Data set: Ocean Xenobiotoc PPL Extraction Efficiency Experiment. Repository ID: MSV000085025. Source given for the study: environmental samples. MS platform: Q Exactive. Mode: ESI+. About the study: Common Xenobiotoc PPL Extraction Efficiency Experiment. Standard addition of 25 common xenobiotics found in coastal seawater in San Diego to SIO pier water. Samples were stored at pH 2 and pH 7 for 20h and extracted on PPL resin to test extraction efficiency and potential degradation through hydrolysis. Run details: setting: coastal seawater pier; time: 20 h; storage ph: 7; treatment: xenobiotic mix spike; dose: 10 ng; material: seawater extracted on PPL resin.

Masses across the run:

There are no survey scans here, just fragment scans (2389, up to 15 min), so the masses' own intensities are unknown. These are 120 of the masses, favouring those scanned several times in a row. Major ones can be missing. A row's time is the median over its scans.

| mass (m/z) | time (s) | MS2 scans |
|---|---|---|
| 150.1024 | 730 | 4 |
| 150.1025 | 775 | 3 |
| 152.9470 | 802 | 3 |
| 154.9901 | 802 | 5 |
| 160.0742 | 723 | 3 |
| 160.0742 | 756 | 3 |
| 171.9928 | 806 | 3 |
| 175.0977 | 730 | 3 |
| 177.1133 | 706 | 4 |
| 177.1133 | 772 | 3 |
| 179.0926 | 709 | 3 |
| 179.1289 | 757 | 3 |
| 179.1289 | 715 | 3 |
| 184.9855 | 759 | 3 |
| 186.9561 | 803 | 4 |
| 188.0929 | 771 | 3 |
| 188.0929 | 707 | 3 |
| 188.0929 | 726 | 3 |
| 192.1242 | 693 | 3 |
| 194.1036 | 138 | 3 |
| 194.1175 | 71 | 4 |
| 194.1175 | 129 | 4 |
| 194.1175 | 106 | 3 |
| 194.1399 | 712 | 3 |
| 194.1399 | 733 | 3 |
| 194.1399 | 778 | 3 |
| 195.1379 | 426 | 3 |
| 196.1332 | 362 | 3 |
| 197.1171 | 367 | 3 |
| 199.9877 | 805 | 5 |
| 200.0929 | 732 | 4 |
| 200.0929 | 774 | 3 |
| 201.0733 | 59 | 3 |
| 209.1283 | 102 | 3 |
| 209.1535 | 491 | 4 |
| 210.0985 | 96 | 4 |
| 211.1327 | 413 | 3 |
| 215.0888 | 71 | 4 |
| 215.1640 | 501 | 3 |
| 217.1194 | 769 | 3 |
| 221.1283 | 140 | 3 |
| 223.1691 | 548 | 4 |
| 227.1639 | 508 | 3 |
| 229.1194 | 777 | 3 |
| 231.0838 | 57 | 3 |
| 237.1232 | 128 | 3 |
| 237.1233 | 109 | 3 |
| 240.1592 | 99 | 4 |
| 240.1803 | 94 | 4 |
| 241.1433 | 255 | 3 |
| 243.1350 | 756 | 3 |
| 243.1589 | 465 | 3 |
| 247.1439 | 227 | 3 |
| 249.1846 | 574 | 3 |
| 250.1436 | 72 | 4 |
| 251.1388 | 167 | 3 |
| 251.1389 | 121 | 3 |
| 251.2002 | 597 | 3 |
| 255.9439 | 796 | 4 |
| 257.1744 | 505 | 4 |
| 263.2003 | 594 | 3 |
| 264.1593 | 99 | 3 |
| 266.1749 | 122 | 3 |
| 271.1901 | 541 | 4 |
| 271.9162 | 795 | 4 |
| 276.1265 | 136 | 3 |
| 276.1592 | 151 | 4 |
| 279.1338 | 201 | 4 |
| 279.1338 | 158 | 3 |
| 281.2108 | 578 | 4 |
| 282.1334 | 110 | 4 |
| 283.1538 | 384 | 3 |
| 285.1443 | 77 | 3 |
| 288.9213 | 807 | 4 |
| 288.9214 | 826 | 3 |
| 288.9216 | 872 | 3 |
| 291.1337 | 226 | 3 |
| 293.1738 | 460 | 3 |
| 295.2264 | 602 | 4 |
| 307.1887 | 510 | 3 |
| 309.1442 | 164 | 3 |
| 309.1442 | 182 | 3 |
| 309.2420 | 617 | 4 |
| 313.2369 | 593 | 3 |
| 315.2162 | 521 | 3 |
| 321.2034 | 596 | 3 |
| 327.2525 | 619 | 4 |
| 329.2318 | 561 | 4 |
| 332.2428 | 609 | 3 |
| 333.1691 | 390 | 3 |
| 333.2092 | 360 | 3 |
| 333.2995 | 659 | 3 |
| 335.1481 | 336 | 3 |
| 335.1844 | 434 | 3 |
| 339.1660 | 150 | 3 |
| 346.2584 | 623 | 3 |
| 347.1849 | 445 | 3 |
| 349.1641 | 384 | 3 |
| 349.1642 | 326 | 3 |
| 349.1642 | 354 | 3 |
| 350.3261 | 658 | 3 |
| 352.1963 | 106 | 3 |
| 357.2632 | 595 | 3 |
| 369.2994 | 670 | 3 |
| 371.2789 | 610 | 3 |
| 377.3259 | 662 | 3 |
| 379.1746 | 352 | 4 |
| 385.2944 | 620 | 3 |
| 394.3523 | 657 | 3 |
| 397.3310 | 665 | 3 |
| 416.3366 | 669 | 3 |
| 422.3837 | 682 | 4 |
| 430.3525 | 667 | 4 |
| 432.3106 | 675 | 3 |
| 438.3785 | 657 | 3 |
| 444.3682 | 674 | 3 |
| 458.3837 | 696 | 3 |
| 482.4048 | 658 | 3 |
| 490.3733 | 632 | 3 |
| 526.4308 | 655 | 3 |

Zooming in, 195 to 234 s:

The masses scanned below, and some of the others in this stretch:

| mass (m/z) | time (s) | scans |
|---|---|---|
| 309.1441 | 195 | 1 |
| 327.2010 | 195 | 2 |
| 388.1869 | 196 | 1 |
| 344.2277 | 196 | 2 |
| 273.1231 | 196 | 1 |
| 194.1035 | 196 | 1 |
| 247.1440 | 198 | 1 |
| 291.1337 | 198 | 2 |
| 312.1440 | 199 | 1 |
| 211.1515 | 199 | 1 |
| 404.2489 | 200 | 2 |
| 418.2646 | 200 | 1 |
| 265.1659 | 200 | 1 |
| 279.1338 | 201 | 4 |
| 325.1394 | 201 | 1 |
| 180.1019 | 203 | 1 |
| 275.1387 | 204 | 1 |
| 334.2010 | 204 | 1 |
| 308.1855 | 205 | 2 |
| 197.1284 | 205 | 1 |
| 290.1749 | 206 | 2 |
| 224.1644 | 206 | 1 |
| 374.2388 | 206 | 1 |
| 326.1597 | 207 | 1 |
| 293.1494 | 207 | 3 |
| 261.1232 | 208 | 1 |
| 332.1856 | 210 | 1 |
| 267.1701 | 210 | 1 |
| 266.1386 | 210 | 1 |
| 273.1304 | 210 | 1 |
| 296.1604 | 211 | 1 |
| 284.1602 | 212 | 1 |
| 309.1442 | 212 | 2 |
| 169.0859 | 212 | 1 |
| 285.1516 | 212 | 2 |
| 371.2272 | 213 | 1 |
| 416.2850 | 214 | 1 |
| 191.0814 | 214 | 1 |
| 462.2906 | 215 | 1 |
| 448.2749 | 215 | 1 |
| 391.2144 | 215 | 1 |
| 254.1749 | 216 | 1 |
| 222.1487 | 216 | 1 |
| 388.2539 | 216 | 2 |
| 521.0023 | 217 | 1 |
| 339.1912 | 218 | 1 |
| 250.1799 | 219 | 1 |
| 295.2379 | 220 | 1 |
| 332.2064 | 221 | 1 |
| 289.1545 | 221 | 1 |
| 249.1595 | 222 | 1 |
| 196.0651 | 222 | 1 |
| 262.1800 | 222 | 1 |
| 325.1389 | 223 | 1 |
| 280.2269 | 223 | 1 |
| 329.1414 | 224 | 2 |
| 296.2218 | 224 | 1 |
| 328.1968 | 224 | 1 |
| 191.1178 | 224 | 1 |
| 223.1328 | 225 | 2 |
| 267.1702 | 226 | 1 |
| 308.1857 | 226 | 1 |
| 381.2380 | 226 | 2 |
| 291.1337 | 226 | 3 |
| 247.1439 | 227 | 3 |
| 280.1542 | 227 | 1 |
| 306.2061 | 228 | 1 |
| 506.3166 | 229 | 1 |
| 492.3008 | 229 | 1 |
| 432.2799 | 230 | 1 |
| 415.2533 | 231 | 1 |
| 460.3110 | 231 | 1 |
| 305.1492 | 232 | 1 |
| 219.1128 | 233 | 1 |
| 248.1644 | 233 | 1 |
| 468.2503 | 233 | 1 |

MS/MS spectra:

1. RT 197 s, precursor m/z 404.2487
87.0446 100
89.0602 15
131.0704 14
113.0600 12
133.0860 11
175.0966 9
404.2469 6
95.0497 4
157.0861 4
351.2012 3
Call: Ion formula C16H38NO10+; adduct and structure open. This ion alone may not settle the call. Estimated probability 0.97.
Assigned peaks: m/z 404.2469 C16H38NO10+ (precursor); m/z 175.0966 C8H15O4+; m/z 131.0704 C6H11O3+; m/z 113.0600 C6H9O2+; m/z 95.0497 C6H7O+; m/z 89.0602 C4H9O2+; m/z 87.0446 C4H7O2+

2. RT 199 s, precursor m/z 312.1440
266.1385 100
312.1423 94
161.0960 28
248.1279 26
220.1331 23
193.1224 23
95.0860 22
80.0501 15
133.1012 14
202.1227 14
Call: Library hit: 3-Pyrrolidineacetic acid, 2-carboxy-4-[(1Z,3E,5R)-5-carboxy-1-methyl-1,3-hexadien-1-yl]-, (2S,3S,4S)-; C15H21NO6; [M+H]+; CC(=CC=CC(C)C(=O)O)C1CNC(C(=O)O)C1CC(=O)O.
Assigned peaks: m/z 312.1423 C15H22NO6+ (precursor); m/z 266.1385 C14H20NO4+; m/z 248.1279 C14H18NO3+; m/z 220.1331 C13H18NO2+; m/z 202.1227 C13H16NO+; m/z 193.1224 C12H17O2+; m/z 161.0960 C11H13O+; m/z 95.0860 C7H11+; m/z 80.0501 C5H6N+

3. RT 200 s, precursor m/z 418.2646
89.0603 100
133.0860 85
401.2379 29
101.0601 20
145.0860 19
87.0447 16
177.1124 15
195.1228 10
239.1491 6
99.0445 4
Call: C17H40NO10+; most likely C17H36O10 as [M+NH4]+. No structure assigned. Estimated probability 1.00. Class: Glycerolipids.
Assigned peaks: m/z 401.2379 C17H37O10+; m/z 239.1491 C10H23O6+; m/z 195.1228 C8H19O5+; m/z 177.1124 C8H17O4+; m/z 145.0860 C7H13O3+; m/z 101.0601 C5H9O2+; m/z 99.0445 C5H7O2+; m/z 89.0603 C4H9O2+; m/z 87.0447 C4H7O2+
Possible structures for C17H36O10 [M+NH4]+ (probability): OCCOCCOCCOCCOCCOCC(O)COCCOCCO (in silico) (8%); OCCOCCOCCOCCOCC(O)COCCOCCOCCO (in silico) (7%); other (85%)

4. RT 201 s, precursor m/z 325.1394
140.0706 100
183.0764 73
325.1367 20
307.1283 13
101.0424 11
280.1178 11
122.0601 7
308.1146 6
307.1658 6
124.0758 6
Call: C15H21N2O6+; most likely C15H20N2O6 as [M+H]+. No structure assigned. Estimated probability 0.84.
Assigned peaks: m/z 325.1367 C15H21N2O6+ (precursor); m/z 280.1178 C14H18NO5+; m/z 183.0764 C8H11N2O3+; m/z 140.0706 C7H10NO2+; m/z 124.0758 C7H10NO+; m/z 122.0601 C7H8NO+

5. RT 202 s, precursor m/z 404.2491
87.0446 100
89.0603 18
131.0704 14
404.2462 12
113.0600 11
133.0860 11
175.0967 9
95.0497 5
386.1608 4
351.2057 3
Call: Ion formula probably C16H38NO10+. This ion alone may not settle the call. Estimated probability 0.70.
Assigned peaks: m/z 404.2462 C16H38NO10+ (precursor); m/z 175.0967 C8H15O4+; m/z 131.0704 C6H11O3+; m/z 113.0600 C6H9O2+; m/z 95.0497 C6H7O+; m/z 89.0603 C4H9O2+; m/z 87.0446 C4H7O2+

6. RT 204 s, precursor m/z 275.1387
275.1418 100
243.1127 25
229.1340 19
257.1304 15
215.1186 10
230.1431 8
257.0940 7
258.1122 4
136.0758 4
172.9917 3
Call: Mass differences fit NH3 to 258.1122, CH4O to 243.1127, CH2O2 to 229.1340, C2H4O2 to 215.1186. Small ions: 136.0758 C8H10NO+.

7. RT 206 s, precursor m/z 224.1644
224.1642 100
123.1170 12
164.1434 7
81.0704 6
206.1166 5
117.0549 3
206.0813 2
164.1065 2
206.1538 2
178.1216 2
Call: Ion formula probably C13H22NO2+. Estimated probability 0.89.
Assigned peaks: m/z 224.1642 C13H22NO2+ (precursor); m/z 206.1538 C13H20NO+; m/z 164.1434 C11H18N+; m/z 164.1065 C10H14NO+; m/z 123.1170 C9H15+; m/z 81.0704 C6H9+

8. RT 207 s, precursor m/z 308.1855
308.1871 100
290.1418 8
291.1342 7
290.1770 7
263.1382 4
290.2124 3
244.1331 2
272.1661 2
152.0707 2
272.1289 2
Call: Ion formula probably C17H26NO4+.

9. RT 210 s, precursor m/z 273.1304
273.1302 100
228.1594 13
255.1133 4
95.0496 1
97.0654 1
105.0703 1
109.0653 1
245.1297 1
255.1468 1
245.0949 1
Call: Ion formula C11H22NaO6+; adduct and structure open. This ion alone may not settle the call.

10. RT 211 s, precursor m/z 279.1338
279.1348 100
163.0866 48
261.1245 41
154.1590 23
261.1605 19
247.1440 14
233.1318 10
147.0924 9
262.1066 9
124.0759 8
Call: Ion formula probably C14H19N2O4+. Estimated probability 0.89.
Assigned peaks: m/z 279.1348 C14H19N2O4+ (precursor); m/z 261.1245 C14H17N2O3+; m/z 163.0866 C9H11N2O+; m/z 147.0924 C9H11N2+; m/z 124.0759 C7H10NO+

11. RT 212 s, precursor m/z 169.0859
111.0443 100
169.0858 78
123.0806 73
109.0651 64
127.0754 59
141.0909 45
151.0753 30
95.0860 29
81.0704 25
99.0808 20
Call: Ion formula C9H13O3+; adduct and structure open. Estimated probability 1.00.
Assigned peaks: m/z 169.0858 C9H13O3+ (precursor); m/z 151.0753 C9H11O2+; m/z 141.0909 C8H13O2+; m/z 127.0754 C7H11O2+; m/z 123.0806 C8H11O+; m/z 111.0443 C6H7O2+; m/z 109.0651 C7H9O+; m/z 99.0808 C6H11O+; m/z 95.0860 C7H11+; m/z 81.0704 C6H9+
Possible structures for C9H12O3 [M+H]+ (probability): 3-methyl-2-(3-oxobutyl)-2H-furan-5-one, CC(=O)CCC1OC(=O)C=C1C (10%); Epoxyoxophorone, CC1(C)CC(=O)C2OC2(C)C1=O (4%); 2-(3-oxobutyl)cyclopentane-1,3-dione, CC(=O)CCC1C(=O)CCC1=O (3%); CC(=O)CCC1=C(C)COC1=O (in silico) (3%); other (80%)

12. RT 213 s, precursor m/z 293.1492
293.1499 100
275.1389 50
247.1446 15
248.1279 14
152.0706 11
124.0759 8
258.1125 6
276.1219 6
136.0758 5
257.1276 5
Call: Ion formula C15H21N2O4+; adduct and structure open. Estimated probability 1.00.
Assigned peaks: m/z 293.1499 C15H21N2O4+ (precursor); m/z 275.1389 C15H19N2O3+; m/z 258.1125 C15H16NO3+; m/z 248.1279 C14H18NO3+; m/z 247.1446 C14H19N2O2+; m/z 152.0706 C8H10NO2+; m/z 136.0758 C8H10NO+; m/z 124.0759 C7H10NO+
Possible structures for C15H20N2O4 [M+H]+ (probability): Bripiodionen, CC(C)C1OC(=C2C(=O)C(CC(N)=O)N=C2O)C=CC1C (8%); Epiderstatin, CC1CC(C)C(O)=NC1=CC(=O)CC1CC(=O)N=C(O)C1 (4%); other (88%)

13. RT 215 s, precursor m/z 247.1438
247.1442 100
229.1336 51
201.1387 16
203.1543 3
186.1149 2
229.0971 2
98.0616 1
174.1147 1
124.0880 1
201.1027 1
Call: Ion formula C14H19N2O2+; adduct and structure open. Estimated probability 1.00.
Assigned peaks: m/z 247.1442 C14H19N2O2+ (precursor); m/z 229.1336 C14H17N2O+; m/z 203.1543 C13H19N2+; m/z 201.1387 C13H17N2+

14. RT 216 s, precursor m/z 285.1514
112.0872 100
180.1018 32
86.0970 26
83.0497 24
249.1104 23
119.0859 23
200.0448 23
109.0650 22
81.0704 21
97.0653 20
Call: Small ions: 119.0859 C9H11+, 112.0872 C5H10N3+, 109.0650 C7H9O+, 97.0653 C6H9O+, 83.0497 C5H7O+, 81.0704 C6H9+.

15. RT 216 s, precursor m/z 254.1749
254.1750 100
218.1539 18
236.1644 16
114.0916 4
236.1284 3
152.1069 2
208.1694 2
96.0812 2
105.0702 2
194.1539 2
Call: C14H24NO3+; most likely C14H23NO3 as [M+H]+. No structure assigned. Estimated probability 0.84.
Assigned peaks: m/z 254.1750 C14H24NO3+ (precursor); m/z 236.1644 C14H22NO2+; m/z 218.1539 C14H20NO+; m/z 208.1694 C13H22NO+; m/z 194.1539 C12H20NO+; m/z 152.1069 C9H14NO+; m/z 114.0916 C6H12NO+; m/z 105.0702 C8H9+; m/z 96.0812 C6H10N+

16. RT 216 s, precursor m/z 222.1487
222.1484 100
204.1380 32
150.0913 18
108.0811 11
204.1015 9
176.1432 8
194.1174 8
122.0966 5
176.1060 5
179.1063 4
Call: Ion formula C13H20NO2+; adduct and structure open. Estimated probability 1.00.
Assigned peaks: m/z 222.1484 C13H20NO2+ (precursor); m/z 204.1380 C13H18NO+; m/z 194.1174 C11H16NO2+; m/z 179.1063 C11H15O2+; m/z 176.1432 C12H18N+; m/z 150.0913 C9H12NO+; m/z 122.0966 C8H12N+; m/z 108.0811 C7H10N+

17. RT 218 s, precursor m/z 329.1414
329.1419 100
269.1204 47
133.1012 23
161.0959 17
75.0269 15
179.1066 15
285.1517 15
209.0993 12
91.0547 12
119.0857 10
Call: Mass differences fit CO2 to 285.1517, C2H4O2 to 269.1204. Candidate ion formulas, none certain: C16H25O5S+ 0.79. The first would be C16H24O5S as [M+H]+. Under C16H25O5S+: fragment formulas: 285.1517 C15H25O3S+, 269.1204 C14H21O3S+, 209.0993 C12H17OS+, 179.1066 C11H15O2+, 161.0959 C11H13O+, 119.0857 C9H11+, 91.0547 C7H7+, 75.0269 C3H7S+.

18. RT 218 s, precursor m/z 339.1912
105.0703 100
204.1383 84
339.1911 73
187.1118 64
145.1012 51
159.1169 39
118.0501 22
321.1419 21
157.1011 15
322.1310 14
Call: Best formula C17H26N2O5 as [M+H]+; not identified further.
Assigned peaks: m/z 339.1911 C17H27N2O5+ (precursor); m/z 204.1383 C13H18NO+; m/z 187.1118 C13H15O+; m/z 159.1169 C12H15+; m/z 157.1011 C12H13+; m/z 145.1012 C11H13+; m/z 118.0501 C4H8NO3+; m/z 105.0703 C8H9+

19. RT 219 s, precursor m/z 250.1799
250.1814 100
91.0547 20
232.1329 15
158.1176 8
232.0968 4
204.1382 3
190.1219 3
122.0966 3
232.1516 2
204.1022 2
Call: Ion formula C15H24NO2+; adduct and structure open. Estimated probability 0.99.
Assigned peaks: m/z 250.1814 C15H24NO2+ (precursor); m/z 204.1382 C13H18NO+; m/z 158.1176 C8H16NO2+; m/z 122.0966 C8H12N+; m/z 91.0547 C7H7+
Possible structures for C15H23NO2 [M+H]+ (probability): 8-(benzylamino)octanoic acid, O=C(O)CCCCCCCNCc1ccccc1 (27%); 6-(1-phenylpropan-2-ylamino)hexanoic acid, CC(Cc1ccccc1)NCCCCCC(=O)O (10%); other (63%)

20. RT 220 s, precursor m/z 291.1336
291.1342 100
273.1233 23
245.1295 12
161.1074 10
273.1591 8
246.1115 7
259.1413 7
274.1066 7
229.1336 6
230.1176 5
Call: Ion formula C15H19N2O4+; adduct and structure open. Estimated probability 0.99.
Assigned peaks: m/z 291.1342 C15H19N2O4+ (precursor); m/z 273.1233 C15H17N2O3+; m/z 245.1295 C14H17N2O2+; m/z 230.1176 C14H16NO2+; m/z 229.1336 C14H17N2O+; m/z 161.1074 C10H13N2+

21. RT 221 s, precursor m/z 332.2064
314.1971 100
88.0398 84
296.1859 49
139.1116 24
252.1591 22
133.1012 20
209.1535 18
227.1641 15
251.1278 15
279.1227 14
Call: C16H30NO6+; most likely C16H29NO6 as [M+H]+. No structure assigned. Estimated probability 0.95.
Assigned peaks: m/z 314.1971 C16H28NO5+; m/z 296.1859 C16H26NO4+; m/z 252.1591 C14H22NO3+; m/z 251.1278 C14H19O4+; m/z 227.1641 C13H23O3+; m/z 209.1535 C13H21O2+; m/z 139.1116 C9H15O+; m/z 88.0398 C3H6NO2+

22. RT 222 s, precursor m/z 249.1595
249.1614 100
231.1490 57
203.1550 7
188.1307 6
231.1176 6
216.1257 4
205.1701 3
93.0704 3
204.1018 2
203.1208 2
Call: Ion formula C14H21N2O2+; adduct and structure open. Estimated probability 0.97.
Assigned peaks: m/z 249.1614 C14H21N2O2+ (precursor); m/z 231.1490 C14H19N2O+; m/z 205.1701 C13H21N2+; m/z 204.1018 C12H14NO2+; m/z 203.1550 C13H19N2+; m/z 188.1307 C12H16N2+•; m/z 93.0704 C7H9+

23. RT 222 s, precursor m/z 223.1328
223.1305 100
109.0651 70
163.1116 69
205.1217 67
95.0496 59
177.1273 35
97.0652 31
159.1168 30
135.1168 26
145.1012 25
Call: Mass differences fit H2O to 205.1217, CH2O2 to 177.1273, C2H4O2 to 163.1116, CH2O2 + H2O to 159.1168. Small ions: 159.1168 C12H15+, 145.1012 C11H13+, 135.1168 C10H15+, 109.0651 C7H9O+, 97.0652 C6H9O+, 95.0496 C6H7O+.

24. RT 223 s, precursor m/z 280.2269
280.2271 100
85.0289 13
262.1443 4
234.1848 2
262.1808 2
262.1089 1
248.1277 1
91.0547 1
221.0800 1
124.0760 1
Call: Ion formula probably C17H30NO2+. Estimated probability 0.79.
Assigned peaks: m/z 280.2271 C17H30NO2+ (precursor); m/z 234.1848 C15H24NO+; m/z 124.0760 C7H10NO+; m/z 91.0547 C7H7+; m/z 85.0289 C4H5O2+

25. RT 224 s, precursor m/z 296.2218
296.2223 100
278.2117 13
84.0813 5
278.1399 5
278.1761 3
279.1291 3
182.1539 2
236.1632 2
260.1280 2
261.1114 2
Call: Ion formula probably C17H30NO3+. Estimated probability 0.79.
Assigned peaks: m/z 296.2223 C17H30NO3+ (precursor); m/z 278.2117 C17H28NO2+; m/z 182.1539 C11H20NO+; m/z 84.0813 C5H10N+

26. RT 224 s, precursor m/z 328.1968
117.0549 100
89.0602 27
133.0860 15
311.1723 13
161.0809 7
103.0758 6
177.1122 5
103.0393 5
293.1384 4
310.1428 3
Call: [M+NH4]+ of C13H26O8; a weak lead is COC(=O)COCCOCCOCCOCCOCCO or something close to it. Estimated probability 0.52.
Assigned peaks: m/z 177.1122 C8H17O4+; m/z 161.0809 C7H13O4+; m/z 117.0549 C5H9O3+; m/z 103.0758 C5H11O2+; m/z 103.0393 C4H7O3+; m/z 89.0602 C4H9O2+
Possible structures for C13H26O8 [M+NH4]+ (probability): COC(=O)COCCOCCOCCOCCOCCO (24%); other (76%)

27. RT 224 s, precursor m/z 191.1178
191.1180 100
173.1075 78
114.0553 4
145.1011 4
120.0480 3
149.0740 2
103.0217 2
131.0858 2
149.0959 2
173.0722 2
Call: Ion formula C11H15N2O+; adduct and structure open. Estimated probability 0.99.
Assigned peaks: m/z 191.1180 C11H15N2O+ (precursor); m/z 173.1075 C11H13N2+

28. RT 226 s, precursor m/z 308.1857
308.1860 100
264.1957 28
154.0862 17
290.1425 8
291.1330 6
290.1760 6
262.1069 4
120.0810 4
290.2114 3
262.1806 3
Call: Ion formula probably C17H26NO4+. Estimated probability 0.88.
Assigned peaks: m/z 308.1860 C17H26NO4+ (precursor); m/z 290.1760 C17H24NO3+; m/z 264.1957 C16H26NO2+; m/z 262.1806 C16H24NO2+; m/z 154.0862 C8H12NO2+; m/z 120.0810 C8H10N+

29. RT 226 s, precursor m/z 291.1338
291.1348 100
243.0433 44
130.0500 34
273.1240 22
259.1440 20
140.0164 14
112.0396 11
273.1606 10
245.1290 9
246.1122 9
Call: Ion formula probably C15H19N2O4+. Estimated probability 0.64.
Assigned peaks: m/z 291.1348 C15H19N2O4+ (precursor); m/z 273.1240 C15H17N2O3+; m/z 246.1122 C14H16NO3+; m/z 245.1290 C14H17N2O2+; m/z 130.0500 C5H8NO3+; m/z 112.0396 C5H6NO2+
Possible structures for C15H18N2O4 [M+H]+ (probability): O=C(O)CCC(NCCc1c[nH]c2ccccc12)C(=O)O (18%); other (82%)

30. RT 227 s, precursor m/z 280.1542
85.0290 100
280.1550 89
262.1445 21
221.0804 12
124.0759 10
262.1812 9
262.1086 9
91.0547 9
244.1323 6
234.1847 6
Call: Ion formula C15H22NO4+; adduct and structure open. Estimated probability 1.00.
Assigned peaks: m/z 280.1550 C15H22NO4+ (precursor); m/z 262.1445 C15H20NO3+; m/z 221.0804 C12H13O4+; m/z 124.0759 C7H10NO+; m/z 91.0547 C7H7+; m/z 85.0290 C4H5O2+

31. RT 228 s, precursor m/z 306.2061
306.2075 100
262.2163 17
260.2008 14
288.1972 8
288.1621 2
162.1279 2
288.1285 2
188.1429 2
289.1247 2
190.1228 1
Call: C18H28NO3+; most likely C18H27NO3 as [M+H]+. No structure assigned. Estimated probability 0.75.
Assigned peaks: m/z 306.2075 C18H28NO3+ (precursor); m/z 288.1972 C18H26NO2+; m/z 262.2163 C17H28NO+; m/z 260.2008 C17H26NO+; m/z 190.1228 C12H16NO+; m/z 188.1429 C13H18N+; m/z 162.1279 C11H16N+

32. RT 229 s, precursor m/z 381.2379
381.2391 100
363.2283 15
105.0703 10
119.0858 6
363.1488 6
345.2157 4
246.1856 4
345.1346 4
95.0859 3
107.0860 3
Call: Mass differences fit H2O to 363.2283. Candidate ion formulas, none certain: C20H33N2O5+ 0.92. The first would be C20H32N2O5 as [M+H]+. Under C20H33N2O5+: fragment formulas: 363.2283 C20H31N2O4+, 246.1856 C16H24NO+, 119.0858 C9H11+, 107.0860 C8H11+, 105.0703 C8H9+, 95.0859 C7H11+.

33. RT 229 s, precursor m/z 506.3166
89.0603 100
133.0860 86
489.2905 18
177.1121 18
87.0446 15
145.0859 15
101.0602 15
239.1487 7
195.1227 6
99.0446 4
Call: Level 3: related to the [M+NH4]+ ion of undecaethylene glycol, OCCOCCOCCOCCOCCOCCOCCOCCOCCOCCOCCO, with -CH2 (-14.0157 Da). Ion C21H48NO12+, neutral C21H44O12. The scaffold is a hypothesis.
Assigned peaks: m/z 489.2905 C21H45O12+; m/z 177.1121 C8H17O4+; m/z 89.0603 C4H9O2+; m/z 87.0446 C4H7O2+

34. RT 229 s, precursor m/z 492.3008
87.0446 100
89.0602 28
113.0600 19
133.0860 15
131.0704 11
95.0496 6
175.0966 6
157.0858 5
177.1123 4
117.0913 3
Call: [M+NH4]+ of C20H42O12; a weak lead is OCCOCCOCCOCCOCCOOCCOCCOCCOCCOCCO or something close to it. Estimated probability 0.52. Class: Organooxygen compounds.
Assigned peaks: m/z 175.0966 C8H15O4+; m/z 157.0858 C8H13O3+; m/z 131.0704 C6H11O3+; m/z 113.0600 C6H9O2+; m/z 95.0496 C6H7O+; m/z 89.0602 C4H9O2+; m/z 87.0446 C4H7O2+
Possible structures for C20H42O12 [M+NH4]+ (probability): OCCOCCOCCOCCOCCOOCCOCCOCCOCCOCCO (20%); other (80%)

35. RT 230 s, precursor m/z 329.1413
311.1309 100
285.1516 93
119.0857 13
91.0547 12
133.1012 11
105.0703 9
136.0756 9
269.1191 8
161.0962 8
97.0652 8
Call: Mass differences fit H2O to 311.1309, CO2 to 285.1516. Small ions: 136.0756 C8H10NO+, 119.0857 C9H11+, 105.0703 C8H9+, 97.0652 C6H9O+, 91.0547 C7H7+.

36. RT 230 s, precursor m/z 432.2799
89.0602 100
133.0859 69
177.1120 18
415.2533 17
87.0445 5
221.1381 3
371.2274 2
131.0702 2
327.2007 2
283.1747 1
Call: [M+NH4]+ of C18H38O10, probably Nonaethylene glycol, OCCOCCOCCOCCOCCOCCOCCOCCOCCO. Estimated probability 0.88. Class: Organooxygen compounds.
Assigned peaks: m/z 177.1120 C8H17O4+ (piece *CCOCCOCCOCCO); m/z 89.0602 C4H9O2+ (piece *CCOCCO); m/z 87.0445 C4H7O2+
Possible structures for C18H38O10 [M+NH4]+ (probability): Nonaethylene glycol, OCCOCCOCCOCCOCCOCCOCCOCCOCCO (88%); other (12%)

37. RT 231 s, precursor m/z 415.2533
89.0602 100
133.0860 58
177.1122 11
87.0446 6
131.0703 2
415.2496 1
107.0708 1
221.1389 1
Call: Appears at about the same time as scan 36, and together they fit one molecule, C18H38O10, as [M+NH4]+ there and [M+H]+ here. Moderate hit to Nonaethylene glycol, OCCOCCOCCOCCOCCOCCOCCOCCOCCO; C18H38O10 as [M+H]+. The formula is firmer than the structure. Class: Organooxygen compounds.
Assigned peaks: m/z 221.1389 C10H21O5+; m/z 177.1122 C8H17O4+; m/z 131.0703 C6H11O3+; m/z 107.0708 C4H11O3+; m/z 89.0602 C4H9O2+; m/z 87.0446 C4H7O2+

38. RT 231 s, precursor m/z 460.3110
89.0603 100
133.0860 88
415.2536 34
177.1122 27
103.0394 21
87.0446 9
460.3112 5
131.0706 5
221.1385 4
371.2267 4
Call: [M+NH4]+ of C20H42O10; best candidate, uncertain: PEG-10EO, CCOCCOCCOCCOCCOCCOCCOCCOCCOCCO. Estimated probability 0.53.
Assigned peaks: m/z 460.3112 C20H46NO10+ (precursor); m/z 415.2536 C18H39O10+; m/z 221.1385 C10H21O5+; m/z 177.1122 C8H17O4+; m/z 131.0706 C6H11O3+; m/z 103.0394 C4H7O3+; m/z 89.0603 C4H9O2+; m/z 87.0446 C4H7O2+
Possible structures for C20H42O10 [M+NH4]+ (probability): PEG-10EO, CCOCCOCCOCCOCCOCCOCCOCCOCCOCCO (53%); other (47%)

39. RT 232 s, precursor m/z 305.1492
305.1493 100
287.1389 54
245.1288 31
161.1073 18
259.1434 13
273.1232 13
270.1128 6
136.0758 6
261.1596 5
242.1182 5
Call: Ion formula C16H21N2O4+; adduct and structure open. Estimated probability 0.99.
Assigned peaks: m/z 305.1493 C16H21N2O4+ (precursor); m/z 287.1389 C16H19N2O3+; m/z 273.1232 C15H17N2O3+; m/z 270.1128 C16H16NO3+; m/z 261.1596 C15H21N2O2+; m/z 245.1288 C14H17N2O2+; m/z 242.1182 C15H16NO2+; m/z 161.1073 C10H13N2+; m/z 136.0758 C8H10NO+

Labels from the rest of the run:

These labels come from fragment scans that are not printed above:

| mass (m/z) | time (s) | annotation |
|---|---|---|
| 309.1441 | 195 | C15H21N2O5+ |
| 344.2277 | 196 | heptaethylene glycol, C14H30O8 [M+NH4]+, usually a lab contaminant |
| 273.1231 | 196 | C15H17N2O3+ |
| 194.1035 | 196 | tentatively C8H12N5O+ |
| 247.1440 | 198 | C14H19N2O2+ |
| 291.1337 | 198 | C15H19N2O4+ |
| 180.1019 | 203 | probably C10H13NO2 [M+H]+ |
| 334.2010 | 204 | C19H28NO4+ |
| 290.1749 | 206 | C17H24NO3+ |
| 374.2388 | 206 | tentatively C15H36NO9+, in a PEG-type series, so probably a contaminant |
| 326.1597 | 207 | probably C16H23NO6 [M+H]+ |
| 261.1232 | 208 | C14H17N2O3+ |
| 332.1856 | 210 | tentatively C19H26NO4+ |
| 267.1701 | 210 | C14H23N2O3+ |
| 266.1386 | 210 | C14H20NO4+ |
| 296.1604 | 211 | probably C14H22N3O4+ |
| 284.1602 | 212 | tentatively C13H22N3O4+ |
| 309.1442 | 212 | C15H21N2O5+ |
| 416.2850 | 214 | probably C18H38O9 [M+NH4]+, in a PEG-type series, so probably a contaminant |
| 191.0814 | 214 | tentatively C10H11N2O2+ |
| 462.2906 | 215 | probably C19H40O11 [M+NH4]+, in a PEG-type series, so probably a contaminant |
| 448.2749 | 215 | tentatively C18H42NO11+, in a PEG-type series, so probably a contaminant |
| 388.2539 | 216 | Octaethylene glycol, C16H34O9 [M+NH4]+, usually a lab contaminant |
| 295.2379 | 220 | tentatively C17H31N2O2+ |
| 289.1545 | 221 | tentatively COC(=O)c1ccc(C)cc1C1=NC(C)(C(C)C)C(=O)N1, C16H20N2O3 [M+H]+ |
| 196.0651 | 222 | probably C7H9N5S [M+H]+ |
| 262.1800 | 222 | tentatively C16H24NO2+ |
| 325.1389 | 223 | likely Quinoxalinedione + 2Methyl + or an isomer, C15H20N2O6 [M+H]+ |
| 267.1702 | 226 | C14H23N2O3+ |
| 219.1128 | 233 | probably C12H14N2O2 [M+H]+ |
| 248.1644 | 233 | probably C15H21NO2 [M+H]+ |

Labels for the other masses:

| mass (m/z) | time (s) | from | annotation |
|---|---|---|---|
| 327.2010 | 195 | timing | probably [M+H]+ of the molecule that gives 344.2277 (heptaethylene glycol), usually a lab contaminant |
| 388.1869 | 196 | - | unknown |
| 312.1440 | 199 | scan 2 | putatively 3-Pyrrolidineacetic acid, 2-carboxy-4-[(1Z,3E,5R)-5-carboxy-1-methyl-1,3-hexadien-1-yl]-, (2S,3S,4S)-, C15H21NO6 [M+H]+ |
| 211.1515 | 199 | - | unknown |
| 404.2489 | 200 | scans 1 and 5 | probably C16H38NO10+, in a PEG-type series, so probably a contaminant |
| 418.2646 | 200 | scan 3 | probably C17H36O10 [M+NH4]+, in a PEG-type series, so probably a contaminant |
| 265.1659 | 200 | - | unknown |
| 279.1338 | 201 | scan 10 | tentatively C14H19N2O4+ |
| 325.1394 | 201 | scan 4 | probably C15H20N2O6 [M+H]+ |
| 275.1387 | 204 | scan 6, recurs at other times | unknown (perhaps background, or a peak's tail) |
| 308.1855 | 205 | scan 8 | tentatively C17H26NO4+ |
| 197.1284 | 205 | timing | probably [M+NH4]+ of the molecule that gives 180.1019 (C10H13NO2) |
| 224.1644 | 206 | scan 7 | tentatively C13H22NO2+ |
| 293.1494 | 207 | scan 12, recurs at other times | C15H21N2O4+ (perhaps background, or a peak's tail) |
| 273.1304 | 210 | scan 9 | probably C11H22NaO6+ |
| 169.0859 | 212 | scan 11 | C9H13O3+ |
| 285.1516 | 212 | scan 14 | unknown |
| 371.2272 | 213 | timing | probably [M+H]+ of the molecule that gives 388.2539 (Octaethylene glycol), usually a lab contaminant |
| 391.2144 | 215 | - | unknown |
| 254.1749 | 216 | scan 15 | probably C14H23NO3 [M+H]+ |
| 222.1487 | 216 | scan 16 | C13H20NO2+ |
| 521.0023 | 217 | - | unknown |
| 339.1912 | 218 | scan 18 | probably C17H26N2O5 [M+H]+ |
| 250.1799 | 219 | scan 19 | C15H24NO2+ |
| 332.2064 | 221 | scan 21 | probably C16H29NO6 [M+H]+ |
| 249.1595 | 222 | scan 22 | C14H21N2O2+ |
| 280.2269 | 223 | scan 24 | tentatively C17H30NO2+ |
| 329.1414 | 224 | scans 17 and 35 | unknown |
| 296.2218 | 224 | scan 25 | tentatively C17H30NO3+ |
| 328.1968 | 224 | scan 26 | tentatively COC(=O)COCCOCCOCCOCCOCCO or an isomer, C13H26O8 [M+NH4]+, usually a lab contaminant |
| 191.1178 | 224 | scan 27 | C11H15N2O+ |
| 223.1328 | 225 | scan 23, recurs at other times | unknown (perhaps background, or a peak's tail) |
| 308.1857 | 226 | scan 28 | tentatively C17H26NO4+ |
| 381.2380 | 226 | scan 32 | unknown |
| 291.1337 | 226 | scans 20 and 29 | C15H19N2O4+ |
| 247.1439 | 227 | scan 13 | C14H19N2O2+ |
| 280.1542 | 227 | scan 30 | C15H22NO4+ |
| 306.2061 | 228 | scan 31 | probably C18H27NO3 [M+H]+ |
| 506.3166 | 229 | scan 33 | probably C21H44O12 [M+NH4]+, in a PEG-type series, so probably a contaminant |
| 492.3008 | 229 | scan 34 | tentatively OCCOCCOCCOCCOCCOOCCOCCOCCOCCOCCO or an isomer, C20H42O12 [M+NH4]+, usually a lab contaminant |
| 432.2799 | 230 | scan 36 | likely Nonaethylene glycol, C18H38O10 [M+NH4]+, usually a lab contaminant |
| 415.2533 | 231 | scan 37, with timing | probably [M+H]+ of the molecule that gives 432.2799 (likely Nonaethylene glycol), usually a lab contaminant |
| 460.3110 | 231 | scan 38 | tentatively PEG-10EO, C20H42O10 [M+NH4]+, usually a lab contaminant |
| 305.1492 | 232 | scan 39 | C16H21N2O4+ |
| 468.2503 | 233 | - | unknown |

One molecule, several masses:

- At 196 s, 2 masses probably come from one molecule, heptaethylene glycol (C14H30O8), usually a lab contaminant: 344.2277 [M+NH4]+ and 327.2010 [M+H]+.
- At 203 s, 2 masses probably come from one molecule, C10H13NO2: 180.1019 [M+H]+ and 197.1284 [M+NH4]+.
- At 216 s, 2 masses probably come from one molecule, Octaethylene glycol (C16H34O9), usually a lab contaminant: 388.2539 [M+NH4]+ and 371.2272 [M+H]+.
- At 230 s, 2 masses probably come from one molecule, likely Nonaethylene glycol (C18H38O10), usually a lab contaminant: 432.2799 [M+NH4]+ and 415.2533 [M+H]+.